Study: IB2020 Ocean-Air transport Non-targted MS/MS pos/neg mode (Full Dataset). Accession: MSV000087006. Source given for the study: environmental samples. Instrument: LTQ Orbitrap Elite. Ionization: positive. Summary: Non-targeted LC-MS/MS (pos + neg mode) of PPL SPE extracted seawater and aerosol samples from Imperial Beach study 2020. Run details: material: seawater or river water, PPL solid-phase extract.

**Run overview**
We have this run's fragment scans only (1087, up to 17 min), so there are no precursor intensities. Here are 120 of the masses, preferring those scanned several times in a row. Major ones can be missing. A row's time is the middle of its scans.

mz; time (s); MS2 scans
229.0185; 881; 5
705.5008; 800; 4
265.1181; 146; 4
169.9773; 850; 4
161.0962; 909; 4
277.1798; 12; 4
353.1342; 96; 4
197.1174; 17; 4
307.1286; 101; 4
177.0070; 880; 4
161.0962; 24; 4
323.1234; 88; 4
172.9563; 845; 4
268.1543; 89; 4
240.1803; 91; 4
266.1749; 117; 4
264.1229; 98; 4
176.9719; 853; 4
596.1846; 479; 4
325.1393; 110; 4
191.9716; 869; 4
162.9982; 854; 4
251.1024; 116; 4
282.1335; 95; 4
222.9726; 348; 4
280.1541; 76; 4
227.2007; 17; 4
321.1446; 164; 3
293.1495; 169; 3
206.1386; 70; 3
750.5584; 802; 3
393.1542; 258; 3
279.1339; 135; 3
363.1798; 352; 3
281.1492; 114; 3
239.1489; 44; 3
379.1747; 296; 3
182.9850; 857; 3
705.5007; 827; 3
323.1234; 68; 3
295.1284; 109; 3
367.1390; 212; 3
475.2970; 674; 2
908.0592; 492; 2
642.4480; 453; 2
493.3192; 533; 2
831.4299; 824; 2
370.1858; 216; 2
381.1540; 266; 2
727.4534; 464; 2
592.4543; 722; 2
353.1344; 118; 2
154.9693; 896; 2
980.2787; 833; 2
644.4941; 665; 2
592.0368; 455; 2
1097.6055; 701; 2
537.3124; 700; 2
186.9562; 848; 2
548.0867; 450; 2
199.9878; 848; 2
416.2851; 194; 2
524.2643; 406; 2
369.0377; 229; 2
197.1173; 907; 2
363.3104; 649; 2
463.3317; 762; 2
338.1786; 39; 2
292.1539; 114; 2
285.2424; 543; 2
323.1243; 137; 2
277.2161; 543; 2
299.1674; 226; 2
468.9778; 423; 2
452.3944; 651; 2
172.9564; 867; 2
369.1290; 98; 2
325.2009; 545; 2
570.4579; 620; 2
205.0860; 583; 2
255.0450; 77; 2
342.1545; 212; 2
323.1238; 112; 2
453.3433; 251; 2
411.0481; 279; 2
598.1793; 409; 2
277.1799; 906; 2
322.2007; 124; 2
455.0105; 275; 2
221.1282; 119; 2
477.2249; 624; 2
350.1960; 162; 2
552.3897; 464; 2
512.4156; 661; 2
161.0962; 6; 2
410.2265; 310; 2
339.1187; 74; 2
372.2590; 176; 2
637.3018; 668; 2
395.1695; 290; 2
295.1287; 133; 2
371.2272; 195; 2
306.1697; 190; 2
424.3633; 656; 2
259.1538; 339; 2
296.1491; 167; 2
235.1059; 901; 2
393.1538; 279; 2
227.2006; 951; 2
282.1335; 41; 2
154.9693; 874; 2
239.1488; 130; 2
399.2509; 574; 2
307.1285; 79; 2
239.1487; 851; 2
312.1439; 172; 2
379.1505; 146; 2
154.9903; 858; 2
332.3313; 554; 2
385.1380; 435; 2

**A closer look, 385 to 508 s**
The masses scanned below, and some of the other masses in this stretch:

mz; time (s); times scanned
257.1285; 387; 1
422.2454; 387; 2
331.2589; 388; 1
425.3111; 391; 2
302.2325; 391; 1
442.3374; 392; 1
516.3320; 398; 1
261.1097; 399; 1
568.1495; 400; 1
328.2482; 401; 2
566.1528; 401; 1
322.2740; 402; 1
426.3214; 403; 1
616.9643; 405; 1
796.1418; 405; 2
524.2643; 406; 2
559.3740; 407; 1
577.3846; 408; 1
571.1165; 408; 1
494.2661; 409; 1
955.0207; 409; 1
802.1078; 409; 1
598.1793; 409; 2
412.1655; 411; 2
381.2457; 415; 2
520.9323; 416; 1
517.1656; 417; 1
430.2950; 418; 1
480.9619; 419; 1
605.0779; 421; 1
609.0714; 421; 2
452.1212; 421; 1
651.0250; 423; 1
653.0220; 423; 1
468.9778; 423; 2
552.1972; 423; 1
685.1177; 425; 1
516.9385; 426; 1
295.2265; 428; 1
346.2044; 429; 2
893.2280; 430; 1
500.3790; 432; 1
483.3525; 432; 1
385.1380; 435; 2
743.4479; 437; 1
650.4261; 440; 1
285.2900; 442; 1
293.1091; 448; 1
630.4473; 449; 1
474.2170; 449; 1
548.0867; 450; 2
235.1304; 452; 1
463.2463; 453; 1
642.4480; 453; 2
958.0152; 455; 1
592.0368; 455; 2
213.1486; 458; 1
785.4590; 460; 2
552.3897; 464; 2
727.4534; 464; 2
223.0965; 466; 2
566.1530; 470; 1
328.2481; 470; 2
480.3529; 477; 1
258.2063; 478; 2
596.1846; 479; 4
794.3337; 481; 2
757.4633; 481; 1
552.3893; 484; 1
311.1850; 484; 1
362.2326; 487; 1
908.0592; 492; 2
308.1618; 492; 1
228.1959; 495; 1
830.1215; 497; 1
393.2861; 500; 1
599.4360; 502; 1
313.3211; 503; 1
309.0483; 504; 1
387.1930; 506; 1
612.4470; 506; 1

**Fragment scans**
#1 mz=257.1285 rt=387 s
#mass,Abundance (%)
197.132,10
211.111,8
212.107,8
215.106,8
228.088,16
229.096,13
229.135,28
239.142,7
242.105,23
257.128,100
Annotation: Ion formula C15H17N2O2+; adduct and structure open.
Peaks: 212.107 C14H14NO+ (loss of CH3NO); 215.106 C14H15O2+ (loss of CH2N2); 228.088 C13H12N2O2+•; 229.096 C13H13N2O2+ (loss of C2H4); 242.105 C14H14N2O2+•; 257.128 precursor

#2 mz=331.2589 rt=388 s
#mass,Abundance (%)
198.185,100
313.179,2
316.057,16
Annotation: [M+H]+ of C17H34N2O4; a weak lead is CCCCCCCCCC(=O)NCCN(CCO)CCC(=O)O or something close to it.
Candidates for C17H34N2O4 [M+H]+, with the chance of each: 0.37 CCCCCCCCCC(=O)NCCN(CCO)CCC(=O)O; 0.63 other
Peaks: 198.185 C12H24NO+

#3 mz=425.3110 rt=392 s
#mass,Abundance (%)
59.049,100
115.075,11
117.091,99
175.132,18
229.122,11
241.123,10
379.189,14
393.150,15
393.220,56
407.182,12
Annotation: [M+H]+ of C21H44O8, probably PPG (7), CC(O)COC(C)COC(C)COC(C)COC(C)COC(C)COC(C)CO. Likely class: Organooxygen compounds.
Candidates for C21H44O8 [M+H]+, with the chance of each: 0.83 PPG (7), CC(O)COC(C)COC(C)COC(C)COC(C)COC(C)COC(C)CO; 0.07 CC(O)COCC(C)OCC(C)OCC(C)OCC(C)OCC(C)OCC(C)O; 0.10 other
Peaks: 59.049 C3H7O+; 115.075 C6H11O2+; 117.091 C6H13O2+; 175.132 C9H19O3+

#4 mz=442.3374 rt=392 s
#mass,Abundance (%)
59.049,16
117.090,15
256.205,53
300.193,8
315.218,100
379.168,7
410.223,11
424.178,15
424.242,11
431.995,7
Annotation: Appears at about the same time as scan 3, and together they fit one molecule, C21H44O8, as [M+H]+ there and [M+NH4]+ here. The ion is then C21H48NO8+.

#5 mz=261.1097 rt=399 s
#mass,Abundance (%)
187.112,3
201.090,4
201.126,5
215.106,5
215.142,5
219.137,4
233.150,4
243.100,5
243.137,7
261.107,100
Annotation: Ion formula probably C13H18NaO4+. A better scan would help confirm this.

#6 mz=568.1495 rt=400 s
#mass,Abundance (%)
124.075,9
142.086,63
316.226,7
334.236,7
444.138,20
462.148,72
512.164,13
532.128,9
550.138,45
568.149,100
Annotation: Losses from the precursor: H2O to 550.138, 2 H2O to 532.128. By mass alone: 142.086 C7H12NO2+, 124.075 C7H10NO+.

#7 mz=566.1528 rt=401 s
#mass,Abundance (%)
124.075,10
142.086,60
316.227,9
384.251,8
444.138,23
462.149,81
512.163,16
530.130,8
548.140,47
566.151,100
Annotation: Losses from the precursor: H2O to 548.140, 2 H2O to 530.130. By mass alone: 142.086 C7H12NO2+, 124.075 C7H10NO+.

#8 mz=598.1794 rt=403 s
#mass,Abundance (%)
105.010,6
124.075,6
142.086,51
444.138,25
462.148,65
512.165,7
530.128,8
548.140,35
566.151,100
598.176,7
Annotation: Losses from the precursor: CH4O to 566.151. By mass alone: 142.086 C7H12NO2+, 124.075 C7H10NO+.

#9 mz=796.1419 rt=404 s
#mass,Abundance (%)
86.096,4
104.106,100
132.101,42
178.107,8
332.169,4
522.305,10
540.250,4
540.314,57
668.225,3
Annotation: By mass alone: 132.101 C6H14NO2+, 104.106 C5H14NO+.

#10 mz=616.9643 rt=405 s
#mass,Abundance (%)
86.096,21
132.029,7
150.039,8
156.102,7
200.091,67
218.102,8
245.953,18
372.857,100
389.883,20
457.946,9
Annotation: By mass alone: 156.102 C8H14NO2+, 86.096 C5H12N+.

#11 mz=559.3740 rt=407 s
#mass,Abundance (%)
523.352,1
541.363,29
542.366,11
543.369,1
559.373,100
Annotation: Ion formula probably C32H51N2O6+.
Candidates for C32H50N2O6 [M+H]+, with the chance of each: 0.12 CC1CC(C)CC(C)C(O)C(C#N)=CC=CCC(C2CCCC2C(=O)N2CCOCC2)OC(=O)CC(O)C(C)C1; 0.04 CC1(C)CC(C(CC(=O)O)NC(=O)CON=C2C=C3CCC4C(CCC5(C)C4CCC5(C)O)C3(C)CC2)CCO1; 0.84 other
Peaks: 541.363 C32H49N2O5+ (loss of H2O); 559.373 precursor

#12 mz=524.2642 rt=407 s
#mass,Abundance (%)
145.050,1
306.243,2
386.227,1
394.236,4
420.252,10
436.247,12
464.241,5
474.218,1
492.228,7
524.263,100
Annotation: Ion formula probably C30H38NO7+. A better scan would help confirm this.
Peaks: 145.050 C6H9O4+; 306.243 C19H32NO2+; 394.236 C25H32NO3+; 420.252 C27H34NO3+; 436.247 C27H34NO4+ (loss of C3H4O3); 464.241 C28H34NO5+ (loss of C2H4O2); 524.263 precursor

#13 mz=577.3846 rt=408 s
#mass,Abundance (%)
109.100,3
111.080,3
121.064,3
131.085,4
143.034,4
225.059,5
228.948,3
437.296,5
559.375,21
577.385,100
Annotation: By mass alone: 143.034 C6H7O4+, 131.085 C10H11+, 121.064 C8H9O+, 111.080 C7H11O+, 109.100 C8H13+.

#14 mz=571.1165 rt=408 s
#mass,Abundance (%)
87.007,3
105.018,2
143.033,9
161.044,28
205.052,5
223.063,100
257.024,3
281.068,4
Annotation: Likely siloxane background ion.

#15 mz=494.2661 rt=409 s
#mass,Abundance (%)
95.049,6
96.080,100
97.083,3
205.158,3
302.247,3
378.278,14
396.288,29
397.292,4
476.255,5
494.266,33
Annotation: Tentative formulas, best first: C26H41NO6P+, score 0.88. Top candidate: [M+H]+ of C26H40NO6P. Assuming C26H41NO6P+: assigned ions: 476.255 C26H39NO5P+, 396.288 C26H38NO2+, 96.080 C6H10N+, 95.049 C6H7O+. Losses from the precursor: H3PO4 to 396.288.

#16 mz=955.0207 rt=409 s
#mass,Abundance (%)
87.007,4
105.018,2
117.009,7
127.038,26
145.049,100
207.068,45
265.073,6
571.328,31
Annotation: By mass alone: 145.049 C6H9O4+, 127.038 C6H7O3+.

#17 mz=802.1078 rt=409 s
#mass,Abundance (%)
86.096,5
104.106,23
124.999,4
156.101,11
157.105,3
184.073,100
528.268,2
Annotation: By mass alone: 156.101 C8H14NO2+, 104.106 C5H14NO+, 86.096 C5H12N+.

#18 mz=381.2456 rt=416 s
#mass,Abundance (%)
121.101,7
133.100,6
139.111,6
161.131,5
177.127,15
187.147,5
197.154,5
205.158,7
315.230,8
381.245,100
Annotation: Tentative formulas, best first: C22H37O3S+, score 0.58. Assuming C22H37O3S+: assigned ions: 315.230 C21H31O2+, 205.158 C14H21O+, 197.154 C12H21O2+, 187.147 C14H19+, 177.127 C12H17O+, 161.131 C12H17+, 139.111 C9H15O+, 133.100 C10H13+, 121.101 C9H13+.

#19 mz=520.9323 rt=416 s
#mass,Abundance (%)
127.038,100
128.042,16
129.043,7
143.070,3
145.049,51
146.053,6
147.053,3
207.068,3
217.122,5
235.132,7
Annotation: Tentative formulas, best first: C16H9O16S2+, score 0.19. By mass alone: 145.049 C6H9O4+, 127.038 C6H7O3+.

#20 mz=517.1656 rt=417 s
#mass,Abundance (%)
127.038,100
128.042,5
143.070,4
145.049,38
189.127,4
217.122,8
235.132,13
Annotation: By mass alone: 145.049 C6H9O4+, 127.038 C6H7O3+.

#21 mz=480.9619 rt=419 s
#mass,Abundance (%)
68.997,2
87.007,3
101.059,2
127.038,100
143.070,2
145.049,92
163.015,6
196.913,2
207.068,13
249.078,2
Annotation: By mass alone: 145.049 C6H9O4+, 127.038 C6H7O3+.

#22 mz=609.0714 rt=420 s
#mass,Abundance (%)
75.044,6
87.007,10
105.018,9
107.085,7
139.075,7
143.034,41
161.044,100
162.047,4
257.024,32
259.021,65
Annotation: By mass alone: 161.044 C6H9O5+, 143.034 C6H7O4+, 139.075 C8H11O2+, 107.085 C8H11+, 105.018 C3H5O4+, 87.007 C3H3O3+, 75.044 C3H7O2+.

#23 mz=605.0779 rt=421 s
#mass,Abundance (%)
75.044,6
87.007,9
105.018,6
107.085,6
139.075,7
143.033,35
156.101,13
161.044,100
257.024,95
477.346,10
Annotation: Tentative formulas, best first: C18H27N2O17P2+, score 0.84. Top candidate: [M+H]+ of C18H26N2O17P2. Assuming C18H27N2O17P2+: assigned product ions: 161.044 C6H9O5+, 156.101 C8H14NO2+, 143.033 C6H7O4+, 139.075 C8H11O2+, 107.085 C8H11+, 105.018 C3H5O4+, 87.007 C3H3O3+, 75.044 C3H7O2+.

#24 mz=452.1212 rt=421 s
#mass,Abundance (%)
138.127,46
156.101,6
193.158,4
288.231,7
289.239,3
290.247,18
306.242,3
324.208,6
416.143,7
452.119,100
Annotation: Losses from the precursor: HCl to 416.143. By mass alone: 156.101 C8H14NO2+, 138.127 C9H16N+.

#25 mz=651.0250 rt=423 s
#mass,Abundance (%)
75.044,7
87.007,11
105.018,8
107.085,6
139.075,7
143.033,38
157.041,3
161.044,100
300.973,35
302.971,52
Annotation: By mass alone: 161.044 C6H9O5+, 143.033 C6H7O4+, 107.085 C8H11+, 105.018 C3H5O4+, 87.007 C3H3O3+, 75.044 C3H7O2+.

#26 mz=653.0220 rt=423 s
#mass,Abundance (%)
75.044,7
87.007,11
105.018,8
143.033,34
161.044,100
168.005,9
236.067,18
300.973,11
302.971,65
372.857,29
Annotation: By mass alone: 161.044 C6H9O5+, 143.033 C6H7O4+, 105.018 C3H5O4+, 87.007 C3H3O3+, 75.044 C3H7O2+.

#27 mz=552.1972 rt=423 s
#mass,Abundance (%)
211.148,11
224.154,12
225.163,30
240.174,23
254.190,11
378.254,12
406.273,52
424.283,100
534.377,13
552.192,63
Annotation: Unknown.

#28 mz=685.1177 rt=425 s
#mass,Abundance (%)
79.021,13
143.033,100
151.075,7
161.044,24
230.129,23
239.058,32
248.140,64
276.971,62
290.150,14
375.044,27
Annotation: By mass alone: 161.044 C6H9O5+, 151.075 C9H11O2+, 143.033 C6H7O4+.

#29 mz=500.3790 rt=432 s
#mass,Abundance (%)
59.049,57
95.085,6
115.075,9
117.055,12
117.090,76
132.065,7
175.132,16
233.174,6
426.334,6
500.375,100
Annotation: [M+NH4]+ of C24H50O9, probably PPG (8), CC(O)COC(C)COC(C)COC(C)COC(C)COC(C)COC(C)COC(C)CO. Likely class: Organooxygen compounds.
Candidates for C24H50O9 [M+NH4]+, with the chance of each: 0.83 PPG (8), CC(O)COC(C)COC(C)COC(C)COC(C)COC(C)COC(C)COC(C)CO; 0.17 other
Peaks: 59.049 C3H7O+; 95.085 C7H11+; 115.075 C6H11O2+; 117.055 C5H9O3+; 117.090 C6H13O2+; 175.132 C9H19O3+; 233.174 C12H25O4+; 500.375 precursor

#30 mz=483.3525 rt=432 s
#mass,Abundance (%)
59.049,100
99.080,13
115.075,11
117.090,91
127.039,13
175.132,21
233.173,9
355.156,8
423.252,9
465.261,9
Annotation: Appears at about the same time as scan 29, and together they fit one molecule, C24H50O9, as [M+NH4]+ there and [M+H]+ here. [M+H]+ of C24H50O9, probably PPG (8), CC(O)COC(C)COC(C)COC(C)COC(C)COC(C)COC(C)COC(C)CO. Likely class: Organooxygen compounds.
Candidates for C24H50O9 [M+H]+, with the chance of each: 0.76 PPG (8), CC(O)COC(C)COC(C)COC(C)COC(C)COC(C)COC(C)COC(C)CO; 0.07 CC(O)COC(C)COC(C)COC(C)COCC(C)OCC(C)OCC(C)OCC(C)O; 0.17 other
Peaks: 59.049 C3H7O+; 99.080 C6H11O+; 115.075 C6H11O2+; 117.090 C6H13O2+; 127.039 C6H7O3+; 175.132 C9H19O3+; 233.173 C12H25O4+

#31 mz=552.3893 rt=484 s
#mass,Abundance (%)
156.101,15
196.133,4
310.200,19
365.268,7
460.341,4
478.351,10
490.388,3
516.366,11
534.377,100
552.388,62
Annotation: Ion formula probably C31H54NO7+.
Peaks: 156.101 C8H14NO2+; 310.200 C17H28NO4+; 365.268 C22H37O4+; 478.351 C28H48NO5+ (loss of C3H6O2); 516.366 C31H50NO5+ (loss of 2 H2O); 534.377 C31H52NO6+ (loss of H2O); 552.388 precursor

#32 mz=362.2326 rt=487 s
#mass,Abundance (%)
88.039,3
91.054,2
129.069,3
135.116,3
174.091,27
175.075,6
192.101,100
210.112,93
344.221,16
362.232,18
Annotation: Ion C21H32NO4+, likely [M+H]+ of C21H31NO4; structure open.
Peaks: 174.091 C11H12NO+; 175.075 C11H11O2+; 192.101 C11H14NO2+; 210.112 C11H16NO3+; 344.221 C21H30NO3+ (loss of H2O); 362.232 precursor

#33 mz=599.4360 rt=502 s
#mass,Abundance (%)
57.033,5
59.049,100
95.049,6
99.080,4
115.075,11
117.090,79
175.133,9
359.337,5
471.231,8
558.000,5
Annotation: C30H62O11, [M+H]+: PPG (10) or an isomer (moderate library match). CC(O)COC(C)COC(C)COC(C)COC(C)COC(C)COC(C)COC(C)COC(C)COC(C)CO. Belongs to Organic oxygen compounds > Organooxygen compounds.
Peaks: 57.033 C3H5O+; 59.049 C3H7O+; 99.080 C6H11O+; 115.075 C6H11O2+; 117.090 C6H13O2+; 175.133 C9H19O3+

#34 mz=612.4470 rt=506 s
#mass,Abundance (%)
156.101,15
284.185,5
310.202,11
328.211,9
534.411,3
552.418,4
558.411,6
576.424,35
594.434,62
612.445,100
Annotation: Ion formula probably C34H62NO8+.
Peaks: 156.101 C8H14NO2+; 284.185 C15H26NO4+; 328.211 C17H30NO5+; 558.411 C34H56NO5+ (loss of 3 H2O); 576.424 C34H58NO6+ (loss of 2 H2O); 594.434 C34H60NO7+ (loss of H2O); 612.445 precursor

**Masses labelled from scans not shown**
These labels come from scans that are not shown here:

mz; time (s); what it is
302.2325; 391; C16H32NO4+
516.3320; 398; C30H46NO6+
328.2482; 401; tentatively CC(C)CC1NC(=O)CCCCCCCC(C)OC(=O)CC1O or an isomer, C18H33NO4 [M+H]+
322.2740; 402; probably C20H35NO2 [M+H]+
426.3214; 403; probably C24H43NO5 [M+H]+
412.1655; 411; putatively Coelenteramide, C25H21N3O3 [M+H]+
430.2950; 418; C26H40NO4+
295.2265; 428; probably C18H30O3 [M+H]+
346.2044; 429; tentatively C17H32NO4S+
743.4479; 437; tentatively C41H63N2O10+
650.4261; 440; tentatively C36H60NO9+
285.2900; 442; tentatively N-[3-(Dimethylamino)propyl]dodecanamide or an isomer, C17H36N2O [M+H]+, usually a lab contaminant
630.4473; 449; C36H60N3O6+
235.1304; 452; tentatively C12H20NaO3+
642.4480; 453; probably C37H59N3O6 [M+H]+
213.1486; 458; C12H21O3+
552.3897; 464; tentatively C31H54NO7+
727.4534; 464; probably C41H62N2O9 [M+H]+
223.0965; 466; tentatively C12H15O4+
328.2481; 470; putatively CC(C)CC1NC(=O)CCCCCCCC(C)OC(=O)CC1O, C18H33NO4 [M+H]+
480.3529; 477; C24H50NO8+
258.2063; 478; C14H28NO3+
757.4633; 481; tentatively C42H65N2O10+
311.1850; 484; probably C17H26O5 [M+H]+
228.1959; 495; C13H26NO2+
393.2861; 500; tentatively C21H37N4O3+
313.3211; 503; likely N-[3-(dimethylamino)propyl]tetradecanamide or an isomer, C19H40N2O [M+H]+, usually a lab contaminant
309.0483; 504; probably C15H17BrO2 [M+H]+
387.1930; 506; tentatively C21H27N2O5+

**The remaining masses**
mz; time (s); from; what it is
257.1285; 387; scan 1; C15H17N2O2+
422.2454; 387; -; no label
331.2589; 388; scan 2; tentatively CCCCCCCCCC(=O)NCCN(CCO)CCC(=O)O or an isomer, C17H34N2O4 [M+H]+
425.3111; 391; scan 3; likely PPG (7), C21H44O8 [M+H]+, usually a lab contaminant
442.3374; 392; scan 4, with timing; probably [M+NH4]+ of the molecule that gives 425.3111 (likely PPG (7)), usually a lab contaminant
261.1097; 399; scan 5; tentatively C13H18NaO4+
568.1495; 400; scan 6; no label
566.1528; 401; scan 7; no label
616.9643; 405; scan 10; no label
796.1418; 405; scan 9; no label
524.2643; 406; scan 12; tentatively C30H38NO7+
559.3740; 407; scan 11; tentatively C32H51N2O6+
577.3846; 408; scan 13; no label
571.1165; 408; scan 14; probably a siloxane background ion
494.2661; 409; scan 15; no label
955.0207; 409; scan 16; no label
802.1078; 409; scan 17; no label
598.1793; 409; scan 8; no label
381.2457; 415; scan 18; no label
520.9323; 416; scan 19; no label
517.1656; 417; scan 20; no label
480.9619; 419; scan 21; no label
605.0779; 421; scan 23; no label
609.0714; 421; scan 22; no label
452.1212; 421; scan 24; no label
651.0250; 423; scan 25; no label
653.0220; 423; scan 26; no label
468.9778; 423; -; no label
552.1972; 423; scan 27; no label
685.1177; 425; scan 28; no label
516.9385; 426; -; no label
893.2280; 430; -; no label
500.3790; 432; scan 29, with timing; probably [M+NH4]+ of the molecule that gives 483.3525 (likely PPG (8)), usually a lab contaminant
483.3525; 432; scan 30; likely PPG (8), C24H50O9 [M+H]+, usually a lab contaminant
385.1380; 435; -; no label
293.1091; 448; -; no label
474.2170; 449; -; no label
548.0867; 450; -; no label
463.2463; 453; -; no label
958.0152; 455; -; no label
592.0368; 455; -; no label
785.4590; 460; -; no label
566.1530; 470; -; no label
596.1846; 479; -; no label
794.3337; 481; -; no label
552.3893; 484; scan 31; tentatively C31H54NO7+
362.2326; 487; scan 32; probably C21H31NO4 [M+H]+
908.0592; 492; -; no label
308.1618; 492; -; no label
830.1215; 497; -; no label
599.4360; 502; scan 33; tentatively PPG (10) or an isomer, C30H62O11 [M+H]+, usually a lab contaminant
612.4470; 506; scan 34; tentatively C34H62NO8+

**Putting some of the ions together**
- At 391 s, 2 masses probably come from one molecule, likely PPG (7) (C21H44O8), usually a lab contaminant: 425.3111 [M+H]+ and 442.3374 [M+NH4]+.
- At 432 s, 2 masses probably come from one molecule, likely PPG (8) (C24H50O9), usually a lab contaminant: 483.3525 [M+H]+ and 500.3790 [M+NH4]+.